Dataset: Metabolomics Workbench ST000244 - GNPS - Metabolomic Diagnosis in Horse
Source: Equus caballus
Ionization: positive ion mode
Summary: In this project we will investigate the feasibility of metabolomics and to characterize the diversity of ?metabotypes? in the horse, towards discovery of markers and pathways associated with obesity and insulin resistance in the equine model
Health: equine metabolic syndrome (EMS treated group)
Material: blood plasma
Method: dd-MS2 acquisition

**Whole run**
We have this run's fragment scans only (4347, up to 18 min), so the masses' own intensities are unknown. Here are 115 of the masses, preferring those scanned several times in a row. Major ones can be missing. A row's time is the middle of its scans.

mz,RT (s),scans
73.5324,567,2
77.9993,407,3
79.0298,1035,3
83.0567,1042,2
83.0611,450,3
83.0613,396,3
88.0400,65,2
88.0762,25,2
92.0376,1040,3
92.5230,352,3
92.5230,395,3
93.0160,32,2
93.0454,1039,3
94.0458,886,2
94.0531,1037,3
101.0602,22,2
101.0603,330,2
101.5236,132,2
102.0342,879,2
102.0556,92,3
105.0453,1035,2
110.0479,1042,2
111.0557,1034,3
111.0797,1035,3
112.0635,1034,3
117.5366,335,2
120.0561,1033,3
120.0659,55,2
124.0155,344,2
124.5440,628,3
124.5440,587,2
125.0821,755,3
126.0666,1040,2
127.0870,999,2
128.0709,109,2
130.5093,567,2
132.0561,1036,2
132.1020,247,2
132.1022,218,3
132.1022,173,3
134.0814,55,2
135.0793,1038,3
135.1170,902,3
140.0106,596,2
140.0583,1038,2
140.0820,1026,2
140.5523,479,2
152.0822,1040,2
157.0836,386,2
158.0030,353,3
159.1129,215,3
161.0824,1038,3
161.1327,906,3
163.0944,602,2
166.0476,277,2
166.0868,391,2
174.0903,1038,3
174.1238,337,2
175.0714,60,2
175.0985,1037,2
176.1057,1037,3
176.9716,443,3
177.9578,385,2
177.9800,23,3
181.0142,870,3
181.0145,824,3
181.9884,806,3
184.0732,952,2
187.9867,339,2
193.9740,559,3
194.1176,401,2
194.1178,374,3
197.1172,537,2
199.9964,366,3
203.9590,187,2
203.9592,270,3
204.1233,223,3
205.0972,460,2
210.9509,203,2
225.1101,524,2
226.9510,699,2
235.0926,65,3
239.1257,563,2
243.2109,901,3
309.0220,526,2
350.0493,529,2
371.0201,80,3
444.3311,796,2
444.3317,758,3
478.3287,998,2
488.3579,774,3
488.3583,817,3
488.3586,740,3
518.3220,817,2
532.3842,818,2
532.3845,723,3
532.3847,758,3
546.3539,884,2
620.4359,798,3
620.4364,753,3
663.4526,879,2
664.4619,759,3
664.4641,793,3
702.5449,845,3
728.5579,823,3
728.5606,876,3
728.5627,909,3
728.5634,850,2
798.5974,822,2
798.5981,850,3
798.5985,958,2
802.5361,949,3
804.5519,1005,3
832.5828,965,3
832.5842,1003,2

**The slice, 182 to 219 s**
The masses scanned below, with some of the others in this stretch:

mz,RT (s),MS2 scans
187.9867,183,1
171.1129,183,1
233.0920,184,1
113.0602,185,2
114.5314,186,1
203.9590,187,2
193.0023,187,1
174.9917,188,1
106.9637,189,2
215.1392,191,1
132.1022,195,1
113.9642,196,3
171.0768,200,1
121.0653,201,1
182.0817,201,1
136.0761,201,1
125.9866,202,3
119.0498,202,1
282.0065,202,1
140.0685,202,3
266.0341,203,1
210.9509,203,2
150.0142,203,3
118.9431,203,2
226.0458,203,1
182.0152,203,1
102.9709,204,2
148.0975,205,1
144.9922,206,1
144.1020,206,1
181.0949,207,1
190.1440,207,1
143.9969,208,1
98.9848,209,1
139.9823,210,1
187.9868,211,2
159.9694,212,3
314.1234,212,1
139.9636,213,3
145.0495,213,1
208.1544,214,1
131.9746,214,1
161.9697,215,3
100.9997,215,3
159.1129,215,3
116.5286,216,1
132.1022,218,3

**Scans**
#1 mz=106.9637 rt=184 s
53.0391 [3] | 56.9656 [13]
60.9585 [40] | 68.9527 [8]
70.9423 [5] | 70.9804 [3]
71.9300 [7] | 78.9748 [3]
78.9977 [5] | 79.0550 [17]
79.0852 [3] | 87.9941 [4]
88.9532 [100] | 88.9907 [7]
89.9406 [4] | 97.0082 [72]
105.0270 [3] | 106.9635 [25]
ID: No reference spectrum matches. No formula scored well. Losses from the precursor: H2O to 88.9532, CH2O2 to 60.9585.

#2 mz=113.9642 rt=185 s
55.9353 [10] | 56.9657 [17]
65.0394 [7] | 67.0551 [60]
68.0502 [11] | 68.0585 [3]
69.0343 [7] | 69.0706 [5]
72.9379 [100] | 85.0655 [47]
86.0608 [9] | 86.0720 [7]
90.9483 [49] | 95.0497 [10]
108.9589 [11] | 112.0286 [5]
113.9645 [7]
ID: Probably not a sample metabolite as such: iron adduct ion, FeC2H4NO+.

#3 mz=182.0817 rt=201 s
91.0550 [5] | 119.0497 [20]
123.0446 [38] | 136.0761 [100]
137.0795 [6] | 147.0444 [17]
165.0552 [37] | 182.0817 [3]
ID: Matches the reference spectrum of Tyrosine. Formula C9H11NO3, ion [M+H]+, structure NC(Cc1ccc(O)cc1)C(=O)O.
Peak assignments:
- m/z 182.0817 precursor
- m/z 165.0552 C9H9O3+ (loss of NH3)
- m/z 147.0444 C9H7O2+ (loss of H2O + NH3)
- m/z 136.0761 C8H10NO+ (loss of CH2O2)
- m/z 123.0446 C7H7O2+ (loss of C2H5NO)
- m/z 119.0497 C8H7O+ (loss of CH5NO2)
- m/z 91.0550 C7H7+ (loss of C2H5NO3)

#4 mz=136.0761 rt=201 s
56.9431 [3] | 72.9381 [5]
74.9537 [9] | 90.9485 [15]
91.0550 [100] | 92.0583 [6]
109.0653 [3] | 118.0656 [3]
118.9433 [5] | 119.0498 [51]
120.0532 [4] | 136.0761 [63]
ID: Ion formula C8H10NO+; adduct and structure open. Possibly formed in the source.
Peak assignments:
- m/z 136.0761 precursor
- m/z 119.0498 C8H7O+ (loss of NH3)
- m/z 91.0550 C7H7+ (loss of CH3NO)

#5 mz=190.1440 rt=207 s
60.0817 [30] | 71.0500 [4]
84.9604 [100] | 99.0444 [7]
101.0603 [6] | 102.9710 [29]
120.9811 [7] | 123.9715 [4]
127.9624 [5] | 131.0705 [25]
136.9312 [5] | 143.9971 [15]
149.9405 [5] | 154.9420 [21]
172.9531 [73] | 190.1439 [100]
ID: Ion formula probably C9H20NO3+. This ion alone may not settle the call. Some main peaks are unassigned, so the spectrum may be mixed.

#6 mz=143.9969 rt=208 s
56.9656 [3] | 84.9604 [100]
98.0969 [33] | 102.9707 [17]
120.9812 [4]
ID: Likely inorganic or metal-containing ion.

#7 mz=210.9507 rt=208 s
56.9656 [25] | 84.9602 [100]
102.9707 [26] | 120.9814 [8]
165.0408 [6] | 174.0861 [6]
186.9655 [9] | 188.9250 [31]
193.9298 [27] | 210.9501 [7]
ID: Likely inorganic or metal-containing ion.

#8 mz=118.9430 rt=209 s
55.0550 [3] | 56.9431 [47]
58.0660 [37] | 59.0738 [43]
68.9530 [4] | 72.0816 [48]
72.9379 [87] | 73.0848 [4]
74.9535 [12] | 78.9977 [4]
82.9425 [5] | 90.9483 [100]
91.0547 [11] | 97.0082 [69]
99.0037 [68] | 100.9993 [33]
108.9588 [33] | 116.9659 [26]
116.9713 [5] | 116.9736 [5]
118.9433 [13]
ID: Probably not a sample metabolite as such: iron adduct ion, FeCH3O3+.

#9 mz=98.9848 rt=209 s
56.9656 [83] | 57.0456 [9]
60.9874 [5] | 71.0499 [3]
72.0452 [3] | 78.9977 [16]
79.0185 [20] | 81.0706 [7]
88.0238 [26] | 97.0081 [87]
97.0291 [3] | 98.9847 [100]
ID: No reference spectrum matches. No formula scored well.

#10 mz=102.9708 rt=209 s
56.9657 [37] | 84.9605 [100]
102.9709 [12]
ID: Likely inorganic or metal-containing ion.

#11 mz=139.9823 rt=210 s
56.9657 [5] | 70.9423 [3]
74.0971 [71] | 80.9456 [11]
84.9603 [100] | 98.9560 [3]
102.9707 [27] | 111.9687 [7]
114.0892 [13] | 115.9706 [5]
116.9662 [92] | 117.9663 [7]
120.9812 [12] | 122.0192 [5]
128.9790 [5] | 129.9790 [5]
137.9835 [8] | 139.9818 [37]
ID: Likely inorganic or metal-containing ion.

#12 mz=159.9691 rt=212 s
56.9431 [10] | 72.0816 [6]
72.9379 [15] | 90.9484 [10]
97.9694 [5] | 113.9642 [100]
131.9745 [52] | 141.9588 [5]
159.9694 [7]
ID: Likely inorganic or metal-containing ion.

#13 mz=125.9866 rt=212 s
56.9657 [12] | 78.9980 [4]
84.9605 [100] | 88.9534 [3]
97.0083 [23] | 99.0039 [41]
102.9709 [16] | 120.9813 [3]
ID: Likely inorganic or metal-containing ion.

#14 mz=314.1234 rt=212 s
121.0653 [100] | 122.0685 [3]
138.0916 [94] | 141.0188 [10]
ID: Tentatively Tyramine glucuronide, NCCc1ccc(OC2OC(C(=O)O)C(O)C(O)C2O)cc1 or a related isomer (C14H19NO7, [M+H]+).
Ranked candidates for C14H19NO7 [M+H]+:
- 0.15 Tyramine glucuronide, NCCc1ccc(OC2OC(C(=O)O)C(O)C(O)C2O)cc1
- 0.85 something else
Peak assignments:
- m/z 141.0188 C6H5O4+
- m/z 138.0916 C8H12NO+
- m/z 121.0653 C8H9O+

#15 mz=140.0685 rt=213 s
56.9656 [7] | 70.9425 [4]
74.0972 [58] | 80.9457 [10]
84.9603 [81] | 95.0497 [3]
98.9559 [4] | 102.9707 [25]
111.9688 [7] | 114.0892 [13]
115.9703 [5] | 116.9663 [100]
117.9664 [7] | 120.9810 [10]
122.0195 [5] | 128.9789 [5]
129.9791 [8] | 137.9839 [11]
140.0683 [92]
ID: Ion formula C5H11NNaO2+; adduct and structure open. This ion alone may not settle the call. Some main peaks are unassigned, so the spectrum may be mixed.

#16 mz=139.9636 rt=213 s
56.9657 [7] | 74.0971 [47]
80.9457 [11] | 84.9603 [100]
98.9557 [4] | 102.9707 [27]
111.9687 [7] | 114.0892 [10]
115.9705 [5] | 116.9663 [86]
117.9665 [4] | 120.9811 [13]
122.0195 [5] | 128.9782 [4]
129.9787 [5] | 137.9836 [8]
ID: Likely inorganic or metal-containing ion.

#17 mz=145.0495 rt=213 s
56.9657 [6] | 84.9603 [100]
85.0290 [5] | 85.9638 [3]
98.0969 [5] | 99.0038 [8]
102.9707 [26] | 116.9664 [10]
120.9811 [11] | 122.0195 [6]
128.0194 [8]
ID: Ion formula probably C6H9O4+. Some main peaks are unassigned, so the spectrum may be mixed.

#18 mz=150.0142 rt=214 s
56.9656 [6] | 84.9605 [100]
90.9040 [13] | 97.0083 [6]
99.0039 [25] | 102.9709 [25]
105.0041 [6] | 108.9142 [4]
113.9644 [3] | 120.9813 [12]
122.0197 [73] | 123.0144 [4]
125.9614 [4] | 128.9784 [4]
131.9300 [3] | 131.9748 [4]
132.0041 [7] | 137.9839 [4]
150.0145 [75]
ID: Likely inorganic or metal-containing ion.

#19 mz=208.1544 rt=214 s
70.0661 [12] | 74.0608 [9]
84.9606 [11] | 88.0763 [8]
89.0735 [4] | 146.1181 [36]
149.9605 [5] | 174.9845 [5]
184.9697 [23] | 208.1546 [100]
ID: C9H22NO4+; most likely C9H21NO4 as [M+H]+. No structure assigned. A better scan would help confirm this.
Peak assignments:
- m/z 208.1546 precursor
- m/z 146.1181 C7H16NO2+ (loss of C2H6O2)
- m/z 88.0763 C4H10NO+
- m/z 74.0608 C3H8NO+
- m/z 70.0661 C4H8N+

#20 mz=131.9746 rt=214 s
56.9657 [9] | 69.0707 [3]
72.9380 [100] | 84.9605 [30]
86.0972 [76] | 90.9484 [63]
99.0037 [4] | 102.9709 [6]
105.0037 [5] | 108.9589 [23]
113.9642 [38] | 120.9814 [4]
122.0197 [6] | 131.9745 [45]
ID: Likely inorganic or metal-containing ion.

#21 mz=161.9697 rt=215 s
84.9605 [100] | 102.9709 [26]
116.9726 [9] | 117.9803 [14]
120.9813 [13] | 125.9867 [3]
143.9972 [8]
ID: Likely inorganic or metal-containing ion.

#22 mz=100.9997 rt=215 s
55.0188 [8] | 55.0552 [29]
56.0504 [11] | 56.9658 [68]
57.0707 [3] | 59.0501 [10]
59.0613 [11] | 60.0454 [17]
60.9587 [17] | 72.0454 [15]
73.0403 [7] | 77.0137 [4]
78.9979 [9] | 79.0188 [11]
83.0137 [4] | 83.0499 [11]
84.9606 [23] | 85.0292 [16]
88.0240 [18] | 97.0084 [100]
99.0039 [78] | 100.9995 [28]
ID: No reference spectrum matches. No formula scored well.

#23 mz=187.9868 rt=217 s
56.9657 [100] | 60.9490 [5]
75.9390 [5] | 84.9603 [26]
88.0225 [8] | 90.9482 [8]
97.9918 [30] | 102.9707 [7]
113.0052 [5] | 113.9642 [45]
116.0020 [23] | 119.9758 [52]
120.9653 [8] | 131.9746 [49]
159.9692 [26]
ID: Likely inorganic or metal-containing ion.

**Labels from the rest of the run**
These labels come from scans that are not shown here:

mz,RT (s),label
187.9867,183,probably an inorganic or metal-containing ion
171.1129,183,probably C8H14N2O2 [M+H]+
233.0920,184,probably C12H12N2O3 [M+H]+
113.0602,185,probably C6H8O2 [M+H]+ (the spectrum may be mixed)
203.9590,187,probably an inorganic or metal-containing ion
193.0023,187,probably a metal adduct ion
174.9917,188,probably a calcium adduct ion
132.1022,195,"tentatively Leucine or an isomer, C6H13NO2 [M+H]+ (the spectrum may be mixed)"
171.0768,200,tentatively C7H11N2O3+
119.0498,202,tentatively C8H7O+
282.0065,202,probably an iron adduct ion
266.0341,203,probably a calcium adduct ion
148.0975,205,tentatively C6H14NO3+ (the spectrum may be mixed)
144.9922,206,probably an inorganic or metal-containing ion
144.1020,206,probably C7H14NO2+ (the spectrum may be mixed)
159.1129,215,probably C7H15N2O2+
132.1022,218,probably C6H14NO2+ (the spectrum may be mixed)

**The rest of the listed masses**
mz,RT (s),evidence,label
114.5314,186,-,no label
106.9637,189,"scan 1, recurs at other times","no label (perhaps background, or a peak's tail)"
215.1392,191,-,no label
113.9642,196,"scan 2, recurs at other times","probably an iron adduct ion (perhaps background, or a peak's tail)"
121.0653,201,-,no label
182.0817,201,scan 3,"putatively Tyrosine, C9H11NO3 [M+H]+"
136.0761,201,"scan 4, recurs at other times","C8H10NO+ (perhaps background, or a peak's tail)"
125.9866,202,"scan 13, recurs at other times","probably an inorganic or metal-containing ion (perhaps background, or a peak's tail)"
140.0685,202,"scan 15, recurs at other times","probably C5H11NNaO2+ (the spectrum may be mixed) (perhaps background, or a peak's tail)"
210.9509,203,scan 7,probably an inorganic or metal-containing ion
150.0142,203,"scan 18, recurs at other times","probably an inorganic or metal-containing ion (perhaps background, or a peak's tail)"
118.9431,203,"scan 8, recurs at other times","probably an iron adduct ion (perhaps background, or a peak's tail)"
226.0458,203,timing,probably [M+2Na-H]+ of the molecule that gives 182.0817 (putatively Tyrosine)
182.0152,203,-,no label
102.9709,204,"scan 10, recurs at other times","probably an inorganic or metal-containing ion (perhaps background, or a peak's tail)"
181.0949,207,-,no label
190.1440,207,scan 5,tentatively C9H20NO3+ (the spectrum may be mixed)
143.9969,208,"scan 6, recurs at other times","probably an inorganic or metal-containing ion (perhaps background, or a peak's tail)"
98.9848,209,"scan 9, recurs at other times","no label (perhaps background, or a peak's tail)"
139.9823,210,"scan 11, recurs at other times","probably an inorganic or metal-containing ion (perhaps background, or a peak's tail)"
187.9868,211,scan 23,probably an inorganic or metal-containing ion
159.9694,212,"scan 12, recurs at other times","probably an inorganic or metal-containing ion (perhaps background, or a peak's tail)"
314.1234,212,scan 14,"tentatively Tyramine glucuronide or an isomer, C14H19NO7 [M+H]+"
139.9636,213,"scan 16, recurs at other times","probably an inorganic or metal-containing ion (perhaps background, or a peak's tail)"
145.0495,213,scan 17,tentatively C6H9O4+ (the spectrum may be mixed)
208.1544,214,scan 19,probably C9H21NO4 [M+H]+
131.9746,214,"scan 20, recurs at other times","probably an inorganic or metal-containing ion (perhaps background, or a peak's tail)"
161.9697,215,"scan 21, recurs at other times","probably an inorganic or metal-containing ion (perhaps background, or a peak's tail)"
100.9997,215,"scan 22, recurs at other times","no label (perhaps background, or a peak's tail)"
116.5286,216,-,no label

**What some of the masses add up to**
- At 201 s, 2 masses probably come from one molecule, putatively Tyrosine (C9H11NO3): 182.0817 [M+H]+ and 226.0458 [M+2Na-H]+.